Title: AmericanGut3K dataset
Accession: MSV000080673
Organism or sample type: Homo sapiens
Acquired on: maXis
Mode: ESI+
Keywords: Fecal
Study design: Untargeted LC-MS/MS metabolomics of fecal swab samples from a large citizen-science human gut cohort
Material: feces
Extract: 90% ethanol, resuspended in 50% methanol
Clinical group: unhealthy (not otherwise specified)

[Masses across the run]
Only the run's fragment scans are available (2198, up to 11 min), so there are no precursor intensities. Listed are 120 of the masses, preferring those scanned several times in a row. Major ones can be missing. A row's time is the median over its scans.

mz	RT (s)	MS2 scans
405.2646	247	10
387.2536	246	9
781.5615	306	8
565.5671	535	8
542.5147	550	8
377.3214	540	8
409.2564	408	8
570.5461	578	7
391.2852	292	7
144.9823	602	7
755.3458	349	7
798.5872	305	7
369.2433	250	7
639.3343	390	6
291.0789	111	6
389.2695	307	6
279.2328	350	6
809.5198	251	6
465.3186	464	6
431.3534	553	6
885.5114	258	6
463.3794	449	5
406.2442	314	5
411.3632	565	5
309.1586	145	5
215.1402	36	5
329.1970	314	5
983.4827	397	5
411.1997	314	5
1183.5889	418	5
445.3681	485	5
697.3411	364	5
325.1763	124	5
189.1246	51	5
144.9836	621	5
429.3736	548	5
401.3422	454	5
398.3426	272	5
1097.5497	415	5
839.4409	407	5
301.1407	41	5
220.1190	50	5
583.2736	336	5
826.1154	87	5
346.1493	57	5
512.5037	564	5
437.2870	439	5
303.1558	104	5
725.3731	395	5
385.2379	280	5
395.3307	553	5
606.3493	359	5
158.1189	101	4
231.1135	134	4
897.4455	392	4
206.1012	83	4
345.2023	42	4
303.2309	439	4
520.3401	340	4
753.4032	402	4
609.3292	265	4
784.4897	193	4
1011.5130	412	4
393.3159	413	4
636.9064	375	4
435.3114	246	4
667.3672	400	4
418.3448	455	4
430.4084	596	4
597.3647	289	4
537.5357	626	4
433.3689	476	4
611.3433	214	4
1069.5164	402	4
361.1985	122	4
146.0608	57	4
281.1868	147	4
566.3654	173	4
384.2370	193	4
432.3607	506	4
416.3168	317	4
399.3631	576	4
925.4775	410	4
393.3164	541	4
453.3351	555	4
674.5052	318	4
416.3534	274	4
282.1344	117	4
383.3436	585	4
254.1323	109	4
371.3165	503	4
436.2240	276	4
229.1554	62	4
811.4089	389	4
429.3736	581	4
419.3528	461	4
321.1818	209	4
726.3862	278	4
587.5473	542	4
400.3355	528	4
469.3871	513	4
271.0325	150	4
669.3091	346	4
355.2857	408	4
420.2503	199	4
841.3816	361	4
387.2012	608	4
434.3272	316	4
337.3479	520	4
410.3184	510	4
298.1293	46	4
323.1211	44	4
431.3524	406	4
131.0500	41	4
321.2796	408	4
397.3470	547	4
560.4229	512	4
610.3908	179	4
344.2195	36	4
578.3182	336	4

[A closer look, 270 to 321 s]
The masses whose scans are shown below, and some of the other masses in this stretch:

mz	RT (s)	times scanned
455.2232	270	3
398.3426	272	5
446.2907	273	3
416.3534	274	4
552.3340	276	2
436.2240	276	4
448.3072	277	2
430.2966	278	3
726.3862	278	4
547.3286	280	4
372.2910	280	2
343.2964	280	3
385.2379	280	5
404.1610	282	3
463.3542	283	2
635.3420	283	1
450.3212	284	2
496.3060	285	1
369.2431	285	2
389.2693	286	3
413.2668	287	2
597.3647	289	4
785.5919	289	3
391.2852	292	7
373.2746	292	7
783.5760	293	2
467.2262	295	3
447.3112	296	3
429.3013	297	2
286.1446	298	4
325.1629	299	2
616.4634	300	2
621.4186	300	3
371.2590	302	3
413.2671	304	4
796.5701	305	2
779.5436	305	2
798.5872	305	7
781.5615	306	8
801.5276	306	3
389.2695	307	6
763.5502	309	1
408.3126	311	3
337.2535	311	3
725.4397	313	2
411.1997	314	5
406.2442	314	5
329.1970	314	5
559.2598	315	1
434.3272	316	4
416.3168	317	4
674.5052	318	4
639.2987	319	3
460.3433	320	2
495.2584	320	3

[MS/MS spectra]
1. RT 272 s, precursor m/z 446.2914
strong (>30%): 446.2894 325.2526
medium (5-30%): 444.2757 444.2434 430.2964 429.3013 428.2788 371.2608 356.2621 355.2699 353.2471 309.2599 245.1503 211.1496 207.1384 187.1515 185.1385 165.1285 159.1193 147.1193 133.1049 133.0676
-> Best ion formula, uncertain: C26H40NO5+.

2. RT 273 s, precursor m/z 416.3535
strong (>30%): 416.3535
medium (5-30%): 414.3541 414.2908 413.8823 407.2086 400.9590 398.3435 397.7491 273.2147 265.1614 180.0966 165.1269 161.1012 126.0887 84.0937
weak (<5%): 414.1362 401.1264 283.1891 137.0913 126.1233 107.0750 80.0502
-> Composition C27H46NO2+; not identified further.

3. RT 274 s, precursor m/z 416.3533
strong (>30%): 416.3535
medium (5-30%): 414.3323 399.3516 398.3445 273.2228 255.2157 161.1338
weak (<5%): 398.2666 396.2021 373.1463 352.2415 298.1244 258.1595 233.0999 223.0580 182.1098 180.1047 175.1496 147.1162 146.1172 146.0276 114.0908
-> Tentatively Tomatidine, CC1CCC2(NC1)OC1CC3C4CCC5CC(O)CCC5(C)C4CCC3(C)C1C2C (C27H45NO2, [M+H]+).

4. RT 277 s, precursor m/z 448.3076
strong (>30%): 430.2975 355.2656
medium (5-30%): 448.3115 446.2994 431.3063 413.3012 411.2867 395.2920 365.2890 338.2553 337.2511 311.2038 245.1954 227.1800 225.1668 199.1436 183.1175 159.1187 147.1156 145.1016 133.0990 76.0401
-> Composition C26H42NO5+; not identified further. Estimated probability 0.99. Likely class: Steroids and steroid derivatives.
Annotated peaks:
m/z 76.0401 C2H6NO2+
m/z 145.1016 C11H13+
m/z 183.1175 C14H15+
m/z 227.1800 C17H23+
m/z 355.2656 C24H35O2+ (C2H7NO3 lost)
m/z 430.2975 C26H40NO4+ (H2O lost)
m/z 431.3063 C26H41NO4+•
m/z 448.3115 C26H42NO5+ precursor

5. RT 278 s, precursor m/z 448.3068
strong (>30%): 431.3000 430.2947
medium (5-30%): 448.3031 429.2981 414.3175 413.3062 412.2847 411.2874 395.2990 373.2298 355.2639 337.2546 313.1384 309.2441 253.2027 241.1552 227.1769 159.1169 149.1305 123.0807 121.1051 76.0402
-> Composition C26H42NO5+; not identified further. Estimated probability 0.90. Likely class: Steroids and steroid derivatives.
Annotated peaks:
m/z 76.0402 C2H6NO2+
m/z 123.0807 C8H11O+
m/z 159.1169 C12H15+
m/z 309.2441 C19H33O3+
m/z 337.2546 C24H33O+
m/z 355.2639 C24H35O2+ (C2H7NO3 lost)
m/z 412.2847 C26H38NO3+ (2 H2O lost)
m/z 430.2947 C26H40NO4+ (H2O lost)
m/z 448.3031 C26H42NO5+ precursor
Possible structures for C26H41NO5 [M+H]+ (probability):
15% 7-oxo-glycolithocholate, CC(CCC(=O)NCC(=O)O)C1CCC2C3C(=O)CC4CC(O)CCC4(C)C3CCC12C
85% something else

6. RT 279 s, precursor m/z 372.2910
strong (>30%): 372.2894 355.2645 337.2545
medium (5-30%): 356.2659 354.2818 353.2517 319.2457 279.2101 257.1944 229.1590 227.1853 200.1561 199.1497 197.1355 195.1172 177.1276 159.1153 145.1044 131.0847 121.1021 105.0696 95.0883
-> Composition C24H38NO2+; not identified further. Estimated probability 0.99.
Annotated peaks:
m/z 105.0696 C8H9+
m/z 121.1021 C9H13+
m/z 177.1276 C12H17O+
m/z 195.1172 C15H15+
m/z 199.1497 C15H19+
m/z 200.1561 C15H20+•
m/z 229.1590 C16H21O+
m/z 319.2457 C24H31+ (2 H2O + NH3 lost)
m/z 337.2545 C24H33O+ (H2O + NH3 lost)
m/z 354.2818 C24H36NO+ (H2O lost)
m/z 355.2645 C24H35O2+ (NH3 lost)
m/z 372.2894 C24H38NO2+ precursor

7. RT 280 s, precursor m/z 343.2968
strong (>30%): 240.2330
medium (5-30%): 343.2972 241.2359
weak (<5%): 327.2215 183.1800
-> Composition C19H39N2O3+; not identified further. Estimated probability 1.00. Likely class: Carboxylic acids and derivatives.
Annotated peaks:
m/z 240.2330 C15H30NO+
m/z 343.2972 C19H39N2O3+ precursor

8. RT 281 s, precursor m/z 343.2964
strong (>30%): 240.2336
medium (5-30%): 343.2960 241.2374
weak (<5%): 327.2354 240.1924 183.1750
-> Composition C19H39N2O3+; not identified further. Estimated probability 1.00. Likely class: Carboxylic acids and derivatives.
Annotated peaks:
m/z 240.2336 C15H30NO+
m/z 343.2960 C19H39N2O3+ precursor

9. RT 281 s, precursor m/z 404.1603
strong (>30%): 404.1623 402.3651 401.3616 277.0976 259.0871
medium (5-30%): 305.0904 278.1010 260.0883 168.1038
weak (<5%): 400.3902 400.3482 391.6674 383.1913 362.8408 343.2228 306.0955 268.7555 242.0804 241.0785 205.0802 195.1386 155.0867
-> Best ion formula, uncertain: C23H22N3O4+. This scan alone may not settle the call.

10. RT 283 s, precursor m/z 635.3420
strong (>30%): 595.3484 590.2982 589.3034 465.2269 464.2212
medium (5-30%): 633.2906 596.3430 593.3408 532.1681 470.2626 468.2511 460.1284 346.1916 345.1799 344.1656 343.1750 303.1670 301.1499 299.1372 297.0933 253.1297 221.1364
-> Mass differences fit C2H6O to 589.3034.

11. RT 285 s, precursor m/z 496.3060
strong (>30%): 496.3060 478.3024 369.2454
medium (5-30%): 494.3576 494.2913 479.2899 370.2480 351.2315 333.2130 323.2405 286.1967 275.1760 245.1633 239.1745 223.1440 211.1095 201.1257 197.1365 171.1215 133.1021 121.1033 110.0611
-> By mass alone: 133.1021 C10H13+, 110.0611 C6H8NO+.

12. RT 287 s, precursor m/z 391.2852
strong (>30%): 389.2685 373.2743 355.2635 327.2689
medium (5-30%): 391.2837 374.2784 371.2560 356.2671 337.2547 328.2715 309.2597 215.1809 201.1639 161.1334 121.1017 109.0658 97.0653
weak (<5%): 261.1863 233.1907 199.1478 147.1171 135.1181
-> Composition C24H39O4+; not identified further. Estimated probability 1.00. Likely class: Steroids and steroid derivatives. May be an in-source fragment.
Annotated peaks:
m/z 97.0653 C6H9O+
m/z 109.0658 C7H9O+
m/z 121.1017 C9H13+
m/z 135.1181 C10H15+
m/z 147.1171 C11H15+
m/z 161.1334 C12H17+
m/z 201.1639 C15H21+
m/z 215.1809 C16H23+
m/z 233.1907 C16H25O+
m/z 261.1863 C17H25O2+
m/z 309.2597 C23H33+
m/z 327.2689 C23H35O+ (CH2O2 + H2O lost)
m/z 337.2547 C24H33O+ (3 H2O lost)
m/z 355.2635 C24H35O2+ (2 H2O lost)
m/z 373.2743 C24H37O3+ (H2O lost)
m/z 391.2837 C24H39O4+ precursor

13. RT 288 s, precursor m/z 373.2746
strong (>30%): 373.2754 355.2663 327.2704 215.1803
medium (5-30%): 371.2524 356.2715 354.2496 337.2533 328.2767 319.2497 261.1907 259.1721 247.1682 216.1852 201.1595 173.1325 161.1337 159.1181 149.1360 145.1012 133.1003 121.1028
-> Composition C24H37O3+; not identified further. May be an in-source fragment. Estimated probability 1.00.
Annotated peaks:
m/z 145.1012 C11H13+
m/z 159.1181 C12H15+
m/z 161.1337 C12H17+
m/z 173.1325 C13H17+
m/z 215.1803 C16H23+
m/z 259.1721 C17H23O2+
m/z 327.2704 C23H35O+ (CH2O2 lost)
m/z 337.2533 C24H33O+ (2 H2O lost)
m/z 355.2663 C24H35O2+ (H2O lost)
m/z 373.2754 C24H37O3+ precursor

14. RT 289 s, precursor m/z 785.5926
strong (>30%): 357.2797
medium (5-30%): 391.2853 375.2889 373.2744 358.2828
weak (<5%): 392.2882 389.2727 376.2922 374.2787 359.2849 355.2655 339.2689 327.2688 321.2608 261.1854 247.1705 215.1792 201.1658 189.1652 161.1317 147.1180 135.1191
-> Composition C48H81O8+; not identified further. Estimated probability 1.00.
Annotated peaks:
m/z 215.1792 C16H23+
m/z 339.2689 C24H35O+
m/z 357.2797 C24H37O2+
m/z 373.2744 C24H37O3+
m/z 375.2889 C24H39O3+
m/z 391.2853 C24H39O4+

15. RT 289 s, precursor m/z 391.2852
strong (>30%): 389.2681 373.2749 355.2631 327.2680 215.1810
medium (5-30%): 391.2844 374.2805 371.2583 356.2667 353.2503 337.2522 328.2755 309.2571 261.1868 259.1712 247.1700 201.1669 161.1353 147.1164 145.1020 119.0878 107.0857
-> Composition C24H39O4+; not identified further. May be an in-source fragment. Estimated probability 1.00.
Annotated peaks:
m/z 107.0857 C8H11+
m/z 145.1020 C11H13+
m/z 215.1810 C16H23+
m/z 247.1700 C16H23O2+
m/z 259.1712 C17H23O2+
m/z 261.1868 C17H25O2+
m/z 327.2680 C23H35O+ (CH2O2 + H2O lost)
m/z 337.2522 C24H33O+ (3 H2O lost)
m/z 355.2631 C24H35O2+ (2 H2O lost)
m/z 373.2749 C24H37O3+ (H2O lost)
m/z 391.2844 C24H39O4+ precursor

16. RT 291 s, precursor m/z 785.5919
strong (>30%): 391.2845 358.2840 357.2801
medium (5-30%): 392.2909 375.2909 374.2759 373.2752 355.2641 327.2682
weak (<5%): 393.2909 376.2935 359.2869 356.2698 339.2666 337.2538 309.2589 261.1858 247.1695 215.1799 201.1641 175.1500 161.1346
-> Composition C48H81O8+; not identified further. Estimated probability 1.00. Likely class: Steroids and steroid derivatives.
Annotated peaks:
m/z 215.1799 C16H23+
m/z 247.1695 C16H23O2+
m/z 309.2589 C23H33+
m/z 327.2682 C23H35O+
m/z 355.2641 C24H35O2+
m/z 357.2801 C24H37O2+
m/z 373.2752 C24H37O3+
m/z 375.2909 C24H39O3+
m/z 391.2845 C24H39O4+

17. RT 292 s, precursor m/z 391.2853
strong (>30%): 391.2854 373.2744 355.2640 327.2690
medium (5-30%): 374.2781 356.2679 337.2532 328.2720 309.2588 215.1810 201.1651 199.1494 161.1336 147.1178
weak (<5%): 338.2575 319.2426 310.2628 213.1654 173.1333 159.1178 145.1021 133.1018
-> Tentative: 12-Ketolithocholic acid (C24H38O4, [M+H]+), CC(CCC(=O)O)C1CCC2C3CCC4CC(O)CCC4(C)C3CC(=O)C12C, or a close isomer.
Annotated peaks:
m/z 133.1018 C10H13+
m/z 145.1021 C11H13+
m/z 147.1178 C11H15+
m/z 159.1178 C12H15+
m/z 161.1336 C12H17+
m/z 173.1333 C13H17+
m/z 199.1494 C15H19+
m/z 201.1651 C15H21+
m/z 213.1654 C16H21+
m/z 215.1810 C16H23+
m/z 309.2588 C23H33+
m/z 319.2426 C24H31+
m/z 327.2690 C23H35O+ (CH2O2 + H2O lost)
m/z 337.2532 C24H33O+ (3 H2O lost)
m/z 355.2640 C24H35O2+ (2 H2O lost)
m/z 373.2744 C24H37O3+ (H2O lost)
m/z 391.2854 C24H39O4+ precursor

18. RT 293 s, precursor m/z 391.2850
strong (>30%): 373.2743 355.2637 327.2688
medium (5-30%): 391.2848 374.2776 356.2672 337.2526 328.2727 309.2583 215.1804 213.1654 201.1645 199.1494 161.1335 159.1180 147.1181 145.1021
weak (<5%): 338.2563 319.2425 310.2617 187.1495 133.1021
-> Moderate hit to 12-Ketolithocholic acid, CC(CCC(=O)O)C1CCC2C3CCC4CC(O)CCC4(C)C3CC(=O)C12C; C24H38O4 as [M+H]+. The formula is firmer than the structure.
Annotated peaks:
m/z 133.1021 C10H13+
m/z 145.1021 C11H13+
m/z 147.1181 C11H15+
m/z 159.1180 C12H15+
m/z 161.1335 C12H17+
m/z 187.1495 C14H19+
m/z 199.1494 C15H19+
m/z 201.1645 C15H21+
m/z 213.1654 C16H21+
m/z 215.1804 C16H23+
m/z 309.2583 C23H33+
m/z 319.2425 C24H31+
m/z 327.2688 C23H35O+ (CH2O2 + H2O lost)
m/z 337.2526 C24H33O+ (3 H2O lost)
m/z 355.2637 C24H35O2+ (2 H2O lost)
m/z 373.2743 C24H37O3+ (H2O lost)
m/z 391.2848 C24H39O4+ precursor

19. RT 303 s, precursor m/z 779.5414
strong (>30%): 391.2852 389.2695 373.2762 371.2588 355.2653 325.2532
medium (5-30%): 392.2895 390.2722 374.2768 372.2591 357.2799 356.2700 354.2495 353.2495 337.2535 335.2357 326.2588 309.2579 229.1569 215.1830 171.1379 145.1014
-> By mass alone: 145.1014 C11H13+.

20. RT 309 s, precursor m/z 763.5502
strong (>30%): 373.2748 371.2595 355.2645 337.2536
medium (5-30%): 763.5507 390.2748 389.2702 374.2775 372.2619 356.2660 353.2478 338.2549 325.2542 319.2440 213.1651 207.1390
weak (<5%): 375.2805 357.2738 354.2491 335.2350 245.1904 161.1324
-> Best ion formula, uncertain: C48H75O7+. Another ion of the same compound would help confirm this. Estimated probability 0.71.
Annotated peaks:
m/z 161.1324 C12H17+
m/z 207.1390 C13H19O2+
m/z 213.1651 C16H21+
m/z 245.1904 C17H25O+
m/z 319.2440 C24H31+
m/z 325.2542 C23H33O+
m/z 337.2536 C24H33O+
m/z 353.2478 C24H33O2+
m/z 355.2645 C24H35O2+
m/z 371.2595 C24H35O3+
m/z 373.2748 C24H37O3+
m/z 389.2702 C24H37O4+
m/z 763.5507 C48H75O7+ precursor

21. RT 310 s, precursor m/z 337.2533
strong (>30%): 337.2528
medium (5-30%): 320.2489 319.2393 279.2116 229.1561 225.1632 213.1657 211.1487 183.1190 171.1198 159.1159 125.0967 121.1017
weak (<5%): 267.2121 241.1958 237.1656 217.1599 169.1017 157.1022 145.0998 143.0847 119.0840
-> Composition C24H33O+; not identified further. Another ion of the same compound would help confirm this.

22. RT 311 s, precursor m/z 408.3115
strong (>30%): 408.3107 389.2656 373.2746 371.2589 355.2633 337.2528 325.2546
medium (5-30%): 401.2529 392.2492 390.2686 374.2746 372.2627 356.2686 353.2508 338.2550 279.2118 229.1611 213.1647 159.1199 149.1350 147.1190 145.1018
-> Composition C24H42NO4+; not identified further. Estimated probability 1.00. Likely class: Steroids and steroid derivatives.
Annotated peaks:
m/z 145.1018 C11H13+
m/z 213.1647 C16H21+
m/z 279.2118 C21H27+
m/z 325.2546 C23H33O+
m/z 337.2528 C24H33O+
m/z 355.2633 C24H35O2+ (2 H2O + NH3 lost)
m/z 373.2746 C24H37O3+ (H2O + NH3 lost)
m/z 408.3107 C24H42NO4+ precursor

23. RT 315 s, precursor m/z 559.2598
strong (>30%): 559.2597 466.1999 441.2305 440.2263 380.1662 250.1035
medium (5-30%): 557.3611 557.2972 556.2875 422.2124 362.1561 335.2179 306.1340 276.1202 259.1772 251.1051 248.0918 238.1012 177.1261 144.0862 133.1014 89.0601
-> C33H36FN2O5+; most likely C33H35FN2O5 as [M+H]+. No structure assigned. Estimated probability 1.00.
Annotated peaks:
m/z 133.1014 C10H13+
m/z 248.0918 C13H14NO4+
m/z 250.1035 C17H13FN+
m/z 276.1202 C19H15FN+
m/z 306.1340 C16H20NO5+
m/z 335.2179 C24H28F+
m/z 559.2597 C33H36FN2O5+ precursor

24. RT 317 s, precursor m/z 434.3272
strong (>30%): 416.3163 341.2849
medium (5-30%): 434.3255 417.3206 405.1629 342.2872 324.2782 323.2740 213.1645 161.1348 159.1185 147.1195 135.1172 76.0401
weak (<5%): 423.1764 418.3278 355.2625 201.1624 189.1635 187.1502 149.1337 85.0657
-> Formula C26H43NO4, ion [M+H]+. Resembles Glycolithocholic acid (CC(CCC(=O)NCC(=O)O)C1CCC2C3CCC4CC(O)CCC4(C)C3CCC12C) but not peak for peak; possibly an isomer. Compound class: Lipids and lipid-like molecules > Steroids and steroid derivatives.
Annotated peaks:
m/z 76.0401 C2H6NO2+
m/z 85.0657 C5H9O+
m/z 323.2740 C24H35+
m/z 341.2849 C24H37O+ (C2H7NO3 lost)
m/z 416.3163 C26H42NO3+ (H2O lost)
m/z 434.3255 C26H44NO4+ precursor

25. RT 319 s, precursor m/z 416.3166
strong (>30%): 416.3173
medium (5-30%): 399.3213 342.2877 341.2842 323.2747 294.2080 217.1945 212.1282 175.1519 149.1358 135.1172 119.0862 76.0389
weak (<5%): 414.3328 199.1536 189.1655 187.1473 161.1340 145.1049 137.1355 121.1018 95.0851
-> Elutes with scan 24, and the two masses fit one molecule, C26H43NO4, as [M+H]+ there and [M+H-H2O]+ here. So this ion is probably C26H42NO3+.
Annotated peaks:
m/z 76.0389 C2H6NO2+
m/z 95.0851 C7H11+
m/z 119.0862 C9H11+
m/z 121.1018 C9H13+
m/z 135.1172 C10H15+
m/z 161.1340 C12H17+
m/z 189.1655 C14H21+
m/z 212.1282 C11H18NO3+
m/z 294.2080 C17H28NO3+
m/z 323.2747 C24H35+ (C2H7NO3 lost)
m/z 341.2842 C24H37O+ (C2H5NO2 lost)
m/z 416.3173 C26H42NO3+ precursor

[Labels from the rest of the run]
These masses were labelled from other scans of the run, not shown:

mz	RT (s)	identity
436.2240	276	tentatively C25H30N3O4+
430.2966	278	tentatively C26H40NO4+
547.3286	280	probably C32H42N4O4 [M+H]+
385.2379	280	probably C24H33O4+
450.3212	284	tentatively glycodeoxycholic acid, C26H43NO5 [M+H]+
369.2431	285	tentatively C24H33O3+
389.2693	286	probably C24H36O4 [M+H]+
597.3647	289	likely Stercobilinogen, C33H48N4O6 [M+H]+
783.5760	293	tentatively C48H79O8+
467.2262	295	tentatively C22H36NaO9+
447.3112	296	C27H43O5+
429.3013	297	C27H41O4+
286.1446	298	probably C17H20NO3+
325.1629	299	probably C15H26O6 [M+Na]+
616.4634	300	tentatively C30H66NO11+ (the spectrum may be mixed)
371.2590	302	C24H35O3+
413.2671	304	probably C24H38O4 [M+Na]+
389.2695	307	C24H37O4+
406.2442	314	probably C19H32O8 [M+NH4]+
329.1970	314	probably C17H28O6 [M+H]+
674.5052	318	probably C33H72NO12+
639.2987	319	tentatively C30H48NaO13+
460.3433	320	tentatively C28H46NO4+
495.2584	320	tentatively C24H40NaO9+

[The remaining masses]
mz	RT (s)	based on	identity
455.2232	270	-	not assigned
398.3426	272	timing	probably [M+H-H2O]+ of the molecule that gives 416.3534 (tentatively Tomatidine)
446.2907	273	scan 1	tentatively C26H40NO5+
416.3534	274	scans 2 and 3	tentatively Tomatidine, C27H45NO2 [M+H]+
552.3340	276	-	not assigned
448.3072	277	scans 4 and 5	C26H42NO5+
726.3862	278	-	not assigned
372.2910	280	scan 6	C24H38NO2+
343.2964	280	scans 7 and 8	C19H39N2O3+
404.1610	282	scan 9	tentatively C23H22N3O4+
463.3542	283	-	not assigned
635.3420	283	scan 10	not assigned
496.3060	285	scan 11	not assigned
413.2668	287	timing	probably [M+Na]+ of the molecule that gives 391.2852 (tentatively 12-Ketolithocholic acid or an isomer)
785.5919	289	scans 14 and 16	C48H81O8+
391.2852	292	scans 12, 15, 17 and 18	tentatively 12-Ketolithocholic acid or an isomer, C24H38O4 [M+H]+
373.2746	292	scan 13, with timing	probably [M+H-H2O]+ of the molecule that gives 391.2852 (tentatively 12-Ketolithocholic acid or an isomer)
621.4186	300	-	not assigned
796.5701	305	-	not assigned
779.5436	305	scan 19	not assigned
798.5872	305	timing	probably [2M+NH4]+ of the molecule that gives 413.2671 (C24H38O4)
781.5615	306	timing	probably [2M+H]+ of the molecule that gives 413.2671 (C24H38O4)
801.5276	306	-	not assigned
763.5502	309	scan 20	tentatively C48H75O7+
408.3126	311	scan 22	C24H42NO4+
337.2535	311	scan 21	probably C24H33O+
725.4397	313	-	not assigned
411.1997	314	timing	probably [M+Na]+ of the molecule that gives 406.2442 (C19H32O8)
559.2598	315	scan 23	probably C33H35FN2O5 [M+H]+
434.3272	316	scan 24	tentatively Glycolithocholic acid or an isomer, C26H43NO4 [M+H]+
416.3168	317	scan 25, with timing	probably [M+H-H2O]+ of the molecule that gives 434.3272 (tentatively Glycolithocholic acid or an isomer)

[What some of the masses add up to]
- At 274 s, 2 masses probably come from one molecule, tentatively Tomatidine (C27H45NO2): 416.3534 [M+H]+ and 398.3426 [M+H-H2O]+.
- At 292 s, 3 masses probably come from one molecule, tentatively 12-Ketolithocholic acid or an isomer (C24H38O4): 391.2852 [M+H]+, 413.2668 [M+Na]+ and 373.2746 [M+H-H2O]+.
- At 304 s, 3 masses probably come from one molecule, C24H38O4: 413.2671 [M+Na]+, 781.5615 [2M+H]+ and 798.5872 [2M+NH4]+.
- At 314 s, 2 masses probably come from one molecule, C19H32O8: 406.2442 [M+NH4]+ and 411.1997 [M+Na]+.
- At 316 s, 2 masses probably come from one molecule, tentatively Glycolithocholic acid or an isomer (C26H43NO4): 434.3272 [M+H]+ and 416.3168 [M+H-H2O]+.